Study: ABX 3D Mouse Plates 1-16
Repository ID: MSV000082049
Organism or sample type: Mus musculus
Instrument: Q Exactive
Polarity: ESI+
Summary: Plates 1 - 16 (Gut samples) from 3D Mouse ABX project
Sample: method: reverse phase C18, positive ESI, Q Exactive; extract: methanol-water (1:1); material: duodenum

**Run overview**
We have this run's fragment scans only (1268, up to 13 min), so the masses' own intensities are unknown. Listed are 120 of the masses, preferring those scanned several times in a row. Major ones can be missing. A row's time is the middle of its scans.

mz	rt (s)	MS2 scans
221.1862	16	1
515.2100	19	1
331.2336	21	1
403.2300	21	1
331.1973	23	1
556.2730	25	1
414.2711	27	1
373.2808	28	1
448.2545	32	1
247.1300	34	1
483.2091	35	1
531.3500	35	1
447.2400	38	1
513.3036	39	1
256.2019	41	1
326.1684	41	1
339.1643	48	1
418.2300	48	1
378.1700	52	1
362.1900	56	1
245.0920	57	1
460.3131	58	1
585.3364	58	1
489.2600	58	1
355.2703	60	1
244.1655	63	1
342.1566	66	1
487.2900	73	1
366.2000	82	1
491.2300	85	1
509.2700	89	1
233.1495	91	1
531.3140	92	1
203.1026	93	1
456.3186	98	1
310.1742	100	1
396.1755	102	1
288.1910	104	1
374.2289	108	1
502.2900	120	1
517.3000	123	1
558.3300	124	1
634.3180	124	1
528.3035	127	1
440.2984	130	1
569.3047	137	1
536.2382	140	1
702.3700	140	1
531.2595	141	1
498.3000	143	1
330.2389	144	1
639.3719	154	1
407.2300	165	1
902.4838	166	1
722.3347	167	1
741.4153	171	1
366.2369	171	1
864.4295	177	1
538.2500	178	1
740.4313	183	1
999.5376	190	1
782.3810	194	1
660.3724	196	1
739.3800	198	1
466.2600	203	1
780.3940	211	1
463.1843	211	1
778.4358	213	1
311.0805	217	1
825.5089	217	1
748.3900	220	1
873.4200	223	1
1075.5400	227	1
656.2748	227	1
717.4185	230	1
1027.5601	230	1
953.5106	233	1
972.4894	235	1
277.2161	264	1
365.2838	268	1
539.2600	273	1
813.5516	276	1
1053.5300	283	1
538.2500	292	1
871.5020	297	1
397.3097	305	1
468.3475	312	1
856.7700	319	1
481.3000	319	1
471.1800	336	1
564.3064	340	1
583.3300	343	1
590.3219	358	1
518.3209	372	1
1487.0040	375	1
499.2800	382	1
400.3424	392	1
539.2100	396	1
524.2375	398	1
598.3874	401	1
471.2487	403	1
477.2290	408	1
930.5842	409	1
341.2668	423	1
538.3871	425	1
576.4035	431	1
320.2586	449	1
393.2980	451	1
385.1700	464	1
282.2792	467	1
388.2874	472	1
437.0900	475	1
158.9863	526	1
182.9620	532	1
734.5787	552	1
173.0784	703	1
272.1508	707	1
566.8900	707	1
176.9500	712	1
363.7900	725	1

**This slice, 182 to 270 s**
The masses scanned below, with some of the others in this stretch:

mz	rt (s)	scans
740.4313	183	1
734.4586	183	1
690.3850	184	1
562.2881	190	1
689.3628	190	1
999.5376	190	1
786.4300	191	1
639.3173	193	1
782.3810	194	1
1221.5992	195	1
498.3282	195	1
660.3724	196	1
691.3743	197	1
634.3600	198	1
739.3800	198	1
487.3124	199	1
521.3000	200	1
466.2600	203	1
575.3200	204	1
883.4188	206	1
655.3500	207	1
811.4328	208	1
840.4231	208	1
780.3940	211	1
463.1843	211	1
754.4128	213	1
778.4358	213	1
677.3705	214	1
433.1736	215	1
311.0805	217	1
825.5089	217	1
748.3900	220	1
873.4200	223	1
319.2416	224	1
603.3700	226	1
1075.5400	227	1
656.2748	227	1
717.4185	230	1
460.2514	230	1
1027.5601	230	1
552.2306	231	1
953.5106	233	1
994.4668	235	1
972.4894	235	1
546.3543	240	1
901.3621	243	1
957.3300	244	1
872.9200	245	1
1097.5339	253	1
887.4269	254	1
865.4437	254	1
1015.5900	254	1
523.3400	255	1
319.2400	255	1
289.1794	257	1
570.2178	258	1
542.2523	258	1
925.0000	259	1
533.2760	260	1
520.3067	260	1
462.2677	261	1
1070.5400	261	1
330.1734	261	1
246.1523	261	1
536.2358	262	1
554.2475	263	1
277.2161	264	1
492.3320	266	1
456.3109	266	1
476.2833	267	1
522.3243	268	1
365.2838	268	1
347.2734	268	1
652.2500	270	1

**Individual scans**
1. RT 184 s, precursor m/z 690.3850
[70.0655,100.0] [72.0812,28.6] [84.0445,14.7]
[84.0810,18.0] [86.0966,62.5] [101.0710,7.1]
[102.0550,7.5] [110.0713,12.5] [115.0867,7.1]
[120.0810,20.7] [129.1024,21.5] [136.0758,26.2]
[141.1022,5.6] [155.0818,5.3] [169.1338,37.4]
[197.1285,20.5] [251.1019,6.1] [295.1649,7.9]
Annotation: Low-mass fragments fit 169.1338 C9H17N2O+, 136.0758 C8H10NO+, 86.0966 C5H12N+, 72.0812 C4H10N+, 70.0655 C4H8N+. Possible markers: 136.0758 (tyrosine immonium), 86.0966 (leucine or isoleucine immonium), 70.0655 (proline immonium).

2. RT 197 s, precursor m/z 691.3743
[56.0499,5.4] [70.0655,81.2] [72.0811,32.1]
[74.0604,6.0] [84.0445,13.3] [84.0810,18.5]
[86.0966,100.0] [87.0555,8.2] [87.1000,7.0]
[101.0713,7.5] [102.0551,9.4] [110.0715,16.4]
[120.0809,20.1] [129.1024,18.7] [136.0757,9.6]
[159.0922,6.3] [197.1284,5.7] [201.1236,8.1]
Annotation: Ranked ion formulas (unconfirmed): C43H51N2O6+ 0.13. Low-mass fragments fit 120.0809 C8H10N+, 86.0966 C5H12N+, 84.0810 C5H10N+, 72.0811 C4H10N+, 70.0655 C4H8N+. Possible markers: 120.0809 (phenylalanine immonium), 86.0966 (leucine or isoleucine immonium), 84.0810 (lysine or pipecolate immonium).

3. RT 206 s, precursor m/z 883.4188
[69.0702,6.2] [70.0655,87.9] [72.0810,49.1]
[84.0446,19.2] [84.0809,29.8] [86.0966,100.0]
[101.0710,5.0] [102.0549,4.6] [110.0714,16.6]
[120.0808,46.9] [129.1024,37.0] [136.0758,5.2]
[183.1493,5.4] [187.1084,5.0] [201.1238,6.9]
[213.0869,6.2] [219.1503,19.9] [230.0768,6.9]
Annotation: Ion C42H59N8O13+, likely [M+H]+ of C42H58N8O13; structure open. Estimated probability 0.88. Class: Carboxylic acids and derivatives.
Ranked candidates for C42H58N8O13 [M+H]+:
- CCC(C)C(NC(=O)C(CC(=O)O)NC(=O)C(CC(N)=O)NC(=O)C(NC(=O)C(N)Cc1ccccc1)C(C)C)C(=O)NC(Cc1ccccc1)C(=O)NC(CCC(=O)O)C(=O)O (in silico), p=11%
- none of these, p=89%

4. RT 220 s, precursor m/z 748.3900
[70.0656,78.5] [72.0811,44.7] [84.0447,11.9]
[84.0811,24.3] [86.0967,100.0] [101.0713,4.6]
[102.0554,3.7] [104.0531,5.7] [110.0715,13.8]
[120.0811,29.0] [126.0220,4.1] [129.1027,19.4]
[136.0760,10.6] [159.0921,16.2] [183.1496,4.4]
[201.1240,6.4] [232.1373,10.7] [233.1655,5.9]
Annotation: Low-mass fragments fit 120.0811 C8H10N+, 86.0967 C5H12N+, 84.0811 C5H10N+, 72.0811 C4H10N+, 70.0656 C4H8N+. Possible markers: 120.0811 (phenylalanine immonium), 86.0967 (leucine or isoleucine immonium), 84.0811 (lysine or pipecolate immonium).

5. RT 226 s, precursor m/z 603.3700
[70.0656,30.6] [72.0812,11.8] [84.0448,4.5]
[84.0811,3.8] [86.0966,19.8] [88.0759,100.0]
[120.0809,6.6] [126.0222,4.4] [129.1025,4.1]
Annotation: Ranked ion formulas (unconfirmed): C39H47N4O2+ 0.09. Low-mass fragments fit 120.0809 C8H10N+, 88.0759 C4H10NO+, 86.0966 C5H12N+, 72.0812 C4H10N+, 70.0656 C4H8N+. Possible markers: 86.0966 (leucine or isoleucine immonium), 70.0656 (proline immonium).

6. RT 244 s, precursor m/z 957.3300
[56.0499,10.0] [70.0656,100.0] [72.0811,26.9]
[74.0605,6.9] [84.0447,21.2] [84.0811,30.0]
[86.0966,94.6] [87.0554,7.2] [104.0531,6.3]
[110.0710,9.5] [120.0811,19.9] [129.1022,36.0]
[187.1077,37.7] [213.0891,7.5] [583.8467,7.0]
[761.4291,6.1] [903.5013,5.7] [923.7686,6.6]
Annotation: Low-mass fragments fit 86.0966 C5H12N+, 84.0811 C5H10N+, 84.0447 C4H6NO+, 72.0811 C4H10N+, 70.0656 C4H8N+. Possible markers: 86.0966 (leucine or isoleucine immonium), 84.0811 (lysine or pipecolate immonium), 84.0447 (glutamate or glutamine fragment).

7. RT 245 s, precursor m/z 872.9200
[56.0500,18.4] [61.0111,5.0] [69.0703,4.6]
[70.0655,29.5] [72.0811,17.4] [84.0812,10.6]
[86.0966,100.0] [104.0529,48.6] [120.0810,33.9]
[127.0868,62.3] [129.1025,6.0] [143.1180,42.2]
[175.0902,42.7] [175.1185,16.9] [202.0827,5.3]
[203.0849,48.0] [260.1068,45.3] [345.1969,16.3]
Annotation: Low-mass fragments fit 143.1180 C7H15N2O+, 127.0868 C6H11N2O+, 120.0810 C8H10N+, 86.0966 C5H12N+, 70.0655 C4H8N+. Possible markers: 120.0810 (phenylalanine immonium), 86.0966 (leucine or isoleucine immonium), 70.0655 (proline immonium).

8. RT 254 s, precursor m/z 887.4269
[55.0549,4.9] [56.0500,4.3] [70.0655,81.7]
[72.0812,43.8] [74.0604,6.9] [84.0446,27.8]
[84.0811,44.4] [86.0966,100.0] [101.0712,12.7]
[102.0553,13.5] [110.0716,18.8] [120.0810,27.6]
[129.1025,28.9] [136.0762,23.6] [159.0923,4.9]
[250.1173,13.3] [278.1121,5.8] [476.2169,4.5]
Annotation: Low-mass fragments fit 86.0966 C5H12N+, 84.0811 C5H10N+, 84.0446 C4H6NO+, 72.0812 C4H10N+, 70.0655 C4H8N+. Possible markers: 86.0966 (leucine or isoleucine immonium), 84.0811 (lysine or pipecolate immonium), 84.0446 (glutamate or glutamine fragment).

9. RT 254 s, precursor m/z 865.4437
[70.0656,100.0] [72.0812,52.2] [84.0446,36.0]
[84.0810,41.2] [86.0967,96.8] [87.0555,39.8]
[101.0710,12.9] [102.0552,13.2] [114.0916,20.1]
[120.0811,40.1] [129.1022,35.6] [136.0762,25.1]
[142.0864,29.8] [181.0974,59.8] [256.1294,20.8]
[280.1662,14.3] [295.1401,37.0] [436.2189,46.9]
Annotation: Low-mass fragments fit 120.0811 C8H10N+, 86.0967 C5H12N+, 84.0810 C5H10N+, 72.0812 C4H10N+, 70.0656 C4H8N+. Possible markers: 120.0811 (phenylalanine immonium), 86.0967 (leucine or isoleucine immonium), 84.0810 (lysine or pipecolate immonium).

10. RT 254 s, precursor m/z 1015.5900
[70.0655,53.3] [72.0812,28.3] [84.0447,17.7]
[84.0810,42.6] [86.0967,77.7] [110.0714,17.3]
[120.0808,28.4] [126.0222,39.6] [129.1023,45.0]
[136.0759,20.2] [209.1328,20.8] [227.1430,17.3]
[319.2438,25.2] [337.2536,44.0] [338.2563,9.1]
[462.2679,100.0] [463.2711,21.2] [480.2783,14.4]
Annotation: Low-mass fragments fit 120.0808 C8H10N+, 86.0967 C5H12N+, 84.0810 C5H10N+, 72.0812 C4H10N+, 70.0655 C4H8N+. Possible markers: 120.0808 (phenylalanine immonium), 86.0967 (leucine or isoleucine immonium), 84.0810 (lysine or pipecolate immonium).

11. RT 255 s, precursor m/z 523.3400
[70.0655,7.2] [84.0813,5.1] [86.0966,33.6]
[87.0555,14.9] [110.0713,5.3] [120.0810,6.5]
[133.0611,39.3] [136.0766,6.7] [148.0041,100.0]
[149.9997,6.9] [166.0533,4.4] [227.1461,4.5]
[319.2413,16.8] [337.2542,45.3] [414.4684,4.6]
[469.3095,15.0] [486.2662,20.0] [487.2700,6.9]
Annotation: [M+H]+ of C28H46N2O7; probably Asn-CA, CC(CCC(=O)NC(CC(N)=O)C(=O)O)C1CCC2C3C(O)CC4CC(O)CCC4(C)C3CC(O)C12C or a near isomer. Estimated probability 0.86. Class: Steroids and steroid derivatives.
Ranked candidates for C28H46N2O7 [M+H]+:
- Asn-CA, CC(CCC(=O)NC(CC(N)=O)C(=O)O)C1CCC2C3C(O)CC4CC(O)CCC4(C)C3CC(O)C12C, p=24%
- none of these, p=76%

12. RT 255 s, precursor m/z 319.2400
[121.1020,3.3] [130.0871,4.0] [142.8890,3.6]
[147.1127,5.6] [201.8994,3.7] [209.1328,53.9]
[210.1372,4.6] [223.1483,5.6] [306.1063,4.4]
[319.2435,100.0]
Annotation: Tentative composition C16H35N2O2S+. Possibly formed in the source. Estimated probability 0.74.

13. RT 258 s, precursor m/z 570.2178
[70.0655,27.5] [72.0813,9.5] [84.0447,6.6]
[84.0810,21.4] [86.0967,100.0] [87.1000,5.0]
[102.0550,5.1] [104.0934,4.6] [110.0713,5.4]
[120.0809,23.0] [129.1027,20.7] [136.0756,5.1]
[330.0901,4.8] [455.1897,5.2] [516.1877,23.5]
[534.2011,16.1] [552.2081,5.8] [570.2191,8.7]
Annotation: Ranked ion formulas (unconfirmed): C28H31ClF2N7O2+ 0.89. If right, neutral C28H30ClF2N7O2, [M+H]+. Low-mass fragments fit 120.0809 C8H10N+, 86.0967 C5H12N+, 84.0810 C5H10N+, 72.0813 C4H10N+, 70.0655 C4H8N+. Possible markers: 120.0809 (phenylalanine immonium), 86.0967 (leucine or isoleucine immonium), 84.0810 (lysine or pipecolate immonium).

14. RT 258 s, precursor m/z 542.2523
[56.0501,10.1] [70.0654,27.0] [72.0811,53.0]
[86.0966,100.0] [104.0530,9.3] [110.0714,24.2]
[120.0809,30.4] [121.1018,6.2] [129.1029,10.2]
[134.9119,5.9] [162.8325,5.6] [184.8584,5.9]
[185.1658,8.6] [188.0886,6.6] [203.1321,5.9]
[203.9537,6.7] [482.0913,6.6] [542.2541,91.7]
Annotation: Low-mass fragments fit 120.0809 C8H10N+, 110.0714 C5H8N3+, 86.0966 C5H12N+, 72.0811 C4H10N+, 70.0654 C4H8N+. Possible markers: 120.0809 (phenylalanine immonium), 110.0714 (histidine immonium), 86.0966 (leucine or isoleucine immonium).

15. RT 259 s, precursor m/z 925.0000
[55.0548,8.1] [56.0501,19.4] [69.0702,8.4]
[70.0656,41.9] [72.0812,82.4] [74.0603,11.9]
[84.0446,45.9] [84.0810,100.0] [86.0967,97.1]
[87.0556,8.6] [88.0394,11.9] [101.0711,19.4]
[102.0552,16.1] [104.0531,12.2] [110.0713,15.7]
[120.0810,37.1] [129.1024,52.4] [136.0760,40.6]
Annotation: Low-mass fragments fit 86.0967 C5H12N+, 84.0810 C5H10N+, 84.0446 C4H6NO+, 72.0812 C4H10N+, 70.0656 C4H8N+. Possible markers: 86.0967 (leucine or isoleucine immonium), 84.0810 (lysine or pipecolate immonium), 84.0446 (glutamate or glutamine fragment).

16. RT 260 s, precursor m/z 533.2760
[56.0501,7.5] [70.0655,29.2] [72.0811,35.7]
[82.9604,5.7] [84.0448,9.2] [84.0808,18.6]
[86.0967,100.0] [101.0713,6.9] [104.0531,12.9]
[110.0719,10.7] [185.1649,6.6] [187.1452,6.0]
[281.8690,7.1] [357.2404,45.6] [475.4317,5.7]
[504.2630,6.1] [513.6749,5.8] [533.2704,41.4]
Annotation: Low-mass fragments fit 86.0967 C5H12N+, 84.0808 C5H10N+, 84.0448 C4H6NO+, 72.0811 C4H10N+, 70.0655 C4H8N+. Possible markers: 86.0967 (leucine or isoleucine immonium), 84.0808 (lysine or pipecolate immonium), 70.0655 (proline immonium).

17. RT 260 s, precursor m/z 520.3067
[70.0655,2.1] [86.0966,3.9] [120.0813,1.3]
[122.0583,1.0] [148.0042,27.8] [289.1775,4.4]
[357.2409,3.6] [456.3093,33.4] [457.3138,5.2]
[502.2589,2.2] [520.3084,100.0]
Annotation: Ion C27H47NNaO5S+, likely [M+Na]+ of C27H47NO5S; structure open. Estimated probability 0.76. Class: Steroids and steroid derivatives.

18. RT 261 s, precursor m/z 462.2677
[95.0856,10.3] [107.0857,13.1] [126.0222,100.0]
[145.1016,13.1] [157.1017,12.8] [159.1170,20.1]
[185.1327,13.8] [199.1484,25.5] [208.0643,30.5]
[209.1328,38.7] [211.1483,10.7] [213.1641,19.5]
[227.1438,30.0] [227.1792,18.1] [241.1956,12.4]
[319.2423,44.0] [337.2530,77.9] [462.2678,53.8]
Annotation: Tentative composition C26H40NO4S+. Estimated probability 0.64.

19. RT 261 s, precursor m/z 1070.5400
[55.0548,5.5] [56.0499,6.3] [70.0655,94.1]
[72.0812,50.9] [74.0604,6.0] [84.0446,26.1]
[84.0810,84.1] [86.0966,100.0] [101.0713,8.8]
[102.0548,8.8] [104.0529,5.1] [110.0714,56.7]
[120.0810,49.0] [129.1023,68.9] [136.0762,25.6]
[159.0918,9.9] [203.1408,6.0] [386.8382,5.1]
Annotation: Low-mass fragments fit 110.0714 C5H8N3+, 86.0966 C5H12N+, 84.0810 C5H10N+, 72.0812 C4H10N+, 70.0655 C4H8N+. Possible markers: 110.0714 (histidine immonium), 86.0966 (leucine or isoleucine immonium), 84.0810 (lysine or pipecolate immonium).

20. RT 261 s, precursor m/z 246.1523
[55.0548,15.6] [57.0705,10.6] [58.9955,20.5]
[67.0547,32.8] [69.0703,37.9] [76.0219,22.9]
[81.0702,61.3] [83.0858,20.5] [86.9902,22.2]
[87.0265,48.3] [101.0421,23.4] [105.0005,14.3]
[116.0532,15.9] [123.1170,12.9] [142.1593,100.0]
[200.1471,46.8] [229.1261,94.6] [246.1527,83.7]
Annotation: Peaks explained: 229.1261 C12H21O2S+, 142.1593 C9H20N+, 81.0702 C6H9+. [M+H]+ of C12H23NO2S, probably 2-octyl-1,3-thiazolidine-4-carboxylic acid, CCCCCCCCC1NC(C(=O)O)CS1. Estimated probability 0.70. Class: Carboxylic acids and derivatives.
Ranked candidates for C12H23NO2S [M+H]+:
- 2-octyl-1,3-thiazolidine-4-carboxylic acid, CCCCCCCCC1NC(C(=O)O)CS1, p=70%
- none of these, p=30%

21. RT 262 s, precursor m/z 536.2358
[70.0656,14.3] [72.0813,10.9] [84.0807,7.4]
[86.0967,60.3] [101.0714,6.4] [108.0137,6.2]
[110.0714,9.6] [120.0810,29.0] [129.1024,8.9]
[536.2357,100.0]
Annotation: Low-mass fragments fit 120.0810 C8H10N+, 110.0714 C5H8N3+, 86.0967 C5H12N+, 72.0813 C4H10N+, 70.0656 C4H8N+. Possible markers: 120.0810 (phenylalanine immonium), 110.0714 (histidine immonium), 86.0967 (leucine or isoleucine immonium).

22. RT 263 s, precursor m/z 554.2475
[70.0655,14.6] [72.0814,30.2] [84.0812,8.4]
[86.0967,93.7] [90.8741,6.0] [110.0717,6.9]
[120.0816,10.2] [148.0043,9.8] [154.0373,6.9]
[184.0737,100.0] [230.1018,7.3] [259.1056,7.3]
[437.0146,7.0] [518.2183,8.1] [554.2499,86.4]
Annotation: Low-mass fragments fit 120.0816 C8H10N+, 86.0967 C5H12N+, 84.0812 C5H10N+, 72.0814 C4H10N+, 70.0655 C4H8N+.

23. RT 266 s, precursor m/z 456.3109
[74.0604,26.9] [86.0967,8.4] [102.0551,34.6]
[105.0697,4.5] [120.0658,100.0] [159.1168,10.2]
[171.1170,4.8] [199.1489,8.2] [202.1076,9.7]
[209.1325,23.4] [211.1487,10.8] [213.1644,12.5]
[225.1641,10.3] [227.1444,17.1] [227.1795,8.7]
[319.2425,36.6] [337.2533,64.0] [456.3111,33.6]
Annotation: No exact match. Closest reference: Thr-DCA, CC(O)C(NC(=O)CCC(C)C1CCC2C3CCC4CC(O)CCC4(C)C3CC(O)C12C)C(=O)O ([M+H-2H2O]+ 458.3265), shifted by -2.0157 (-H2). 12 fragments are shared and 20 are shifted. Ion formula C28H42NO4+. Treat the relationship as a lead only.

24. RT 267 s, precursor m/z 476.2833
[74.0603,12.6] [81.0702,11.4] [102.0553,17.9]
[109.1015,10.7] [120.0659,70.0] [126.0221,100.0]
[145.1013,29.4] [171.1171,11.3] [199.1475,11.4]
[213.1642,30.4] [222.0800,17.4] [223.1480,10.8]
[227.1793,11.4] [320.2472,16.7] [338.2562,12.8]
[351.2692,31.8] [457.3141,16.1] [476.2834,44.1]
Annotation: Tentative composition C27H42NO4S+. Estimated probability 0.52.

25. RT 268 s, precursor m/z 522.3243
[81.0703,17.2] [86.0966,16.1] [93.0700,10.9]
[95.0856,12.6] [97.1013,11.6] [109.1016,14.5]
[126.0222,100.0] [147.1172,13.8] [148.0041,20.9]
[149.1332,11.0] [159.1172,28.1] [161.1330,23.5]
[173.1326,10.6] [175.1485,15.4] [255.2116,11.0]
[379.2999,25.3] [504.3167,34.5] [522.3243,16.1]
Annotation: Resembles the [M+H-2H2O]+ spectrum of taurohyocholic acid (CC(CCC(=O)NCCS(=O)(=O)O)C1CCC2C3C(O)C(O)C4CC(O)CCC4(C)C3CCC12C, m/z 480.2778); the precursor differs by +C3H6. (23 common, 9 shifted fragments) That gives C29H48NO5S+. Treat the relationship as a lead only.

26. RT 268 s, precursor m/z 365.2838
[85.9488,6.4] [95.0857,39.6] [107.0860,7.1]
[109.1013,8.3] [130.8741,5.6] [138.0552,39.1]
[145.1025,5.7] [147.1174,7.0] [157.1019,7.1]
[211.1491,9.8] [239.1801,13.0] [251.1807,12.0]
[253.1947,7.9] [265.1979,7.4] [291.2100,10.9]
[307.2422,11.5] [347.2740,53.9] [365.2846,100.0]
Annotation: Tentative composition C26H37O+. Estimated probability 0.67.
Ranked candidates:
- Inecalcitol, CC(CC#CC(C)(C)O)C1CCC2C(=CC=C3CC(O)CC(O)C3)CCCC21C as [M+H-2H2O]+, p=14%
- CC(=O)CCCC(C)C1CCC2C3=CC=C4CC(O)CC(O)C4(C)C3CCC21C as [M+H-2H2O]+, p=9%
- CC(C=CC(C)(C)O)C1CCC2C3=CC=C4CC(O)CC(O)C4(C)C3CCC21C as [M+H-2H2O]+ (in silico), p=4%
- C=C(C)C1CCC23CC=CC4C(C5(O)CCCC5)CCC42C=CC(C)=C3C1 as [M+H]+, p=4%
- none of these, p=69%

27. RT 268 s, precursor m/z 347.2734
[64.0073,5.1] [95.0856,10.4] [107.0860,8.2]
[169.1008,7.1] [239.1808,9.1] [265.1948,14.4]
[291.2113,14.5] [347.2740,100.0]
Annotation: Peaks explained: 291.2113 C22H27+, 265.1948 C20H25+, 95.0856 C7H11+. Tentative composition C26H35+. Estimated probability 0.88.

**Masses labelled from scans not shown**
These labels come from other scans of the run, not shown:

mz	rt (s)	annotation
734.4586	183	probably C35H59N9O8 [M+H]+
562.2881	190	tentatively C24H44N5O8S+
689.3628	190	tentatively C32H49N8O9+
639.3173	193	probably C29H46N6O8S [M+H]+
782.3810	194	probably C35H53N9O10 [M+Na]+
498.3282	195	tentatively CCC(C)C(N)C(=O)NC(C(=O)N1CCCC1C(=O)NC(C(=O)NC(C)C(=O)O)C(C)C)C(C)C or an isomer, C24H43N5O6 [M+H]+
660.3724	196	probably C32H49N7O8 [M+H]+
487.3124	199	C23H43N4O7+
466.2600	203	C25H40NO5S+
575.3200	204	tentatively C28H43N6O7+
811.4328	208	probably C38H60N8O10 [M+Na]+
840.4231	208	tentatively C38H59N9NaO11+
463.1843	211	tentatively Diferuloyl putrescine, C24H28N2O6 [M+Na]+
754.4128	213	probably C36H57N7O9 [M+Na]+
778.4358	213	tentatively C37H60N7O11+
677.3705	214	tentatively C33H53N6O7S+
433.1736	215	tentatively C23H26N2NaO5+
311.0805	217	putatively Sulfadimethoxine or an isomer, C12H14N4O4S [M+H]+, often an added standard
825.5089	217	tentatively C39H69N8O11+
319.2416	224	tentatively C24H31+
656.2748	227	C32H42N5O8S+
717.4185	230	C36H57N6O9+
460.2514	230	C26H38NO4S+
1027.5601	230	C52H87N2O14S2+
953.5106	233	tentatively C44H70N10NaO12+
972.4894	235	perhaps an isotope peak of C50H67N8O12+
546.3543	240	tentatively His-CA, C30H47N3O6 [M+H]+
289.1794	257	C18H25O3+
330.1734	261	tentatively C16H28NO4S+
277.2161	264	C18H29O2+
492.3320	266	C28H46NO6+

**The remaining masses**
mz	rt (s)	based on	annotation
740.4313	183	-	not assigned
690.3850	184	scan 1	not assigned
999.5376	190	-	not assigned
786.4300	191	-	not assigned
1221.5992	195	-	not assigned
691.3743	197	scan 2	not assigned
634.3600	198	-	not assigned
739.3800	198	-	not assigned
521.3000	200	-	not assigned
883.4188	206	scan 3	probably C42H58N8O13 [M+H]+
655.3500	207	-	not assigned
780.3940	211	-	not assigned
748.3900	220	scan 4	not assigned
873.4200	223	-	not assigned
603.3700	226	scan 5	not assigned
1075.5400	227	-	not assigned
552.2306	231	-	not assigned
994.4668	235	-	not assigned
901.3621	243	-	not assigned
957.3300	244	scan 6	not assigned
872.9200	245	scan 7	not assigned
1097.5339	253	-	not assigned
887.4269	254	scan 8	not assigned
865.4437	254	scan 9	not assigned
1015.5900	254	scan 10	not assigned
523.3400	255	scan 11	likely Asn-CA or an isomer, C28H46N2O7 [M+H]+
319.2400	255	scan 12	tentatively C16H35N2O2S+
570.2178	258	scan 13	not assigned
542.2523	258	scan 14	not assigned
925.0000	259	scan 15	not assigned
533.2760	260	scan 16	not assigned
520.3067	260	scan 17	probably C27H47NO5S [M+Na]+
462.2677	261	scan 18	tentatively C26H40NO4S+
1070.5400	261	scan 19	not assigned
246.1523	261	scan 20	likely 2-octyl-1,3-thiazolidine-4-carboxylic acid, C12H23NO2S [M+H]+
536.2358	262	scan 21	not assigned
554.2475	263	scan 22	not assigned
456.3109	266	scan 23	C28H42NO4+
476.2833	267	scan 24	tentatively C27H42NO4S+
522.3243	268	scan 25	C29H48NO5S+
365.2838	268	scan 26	tentatively C26H37O+
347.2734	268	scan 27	tentatively C26H35+
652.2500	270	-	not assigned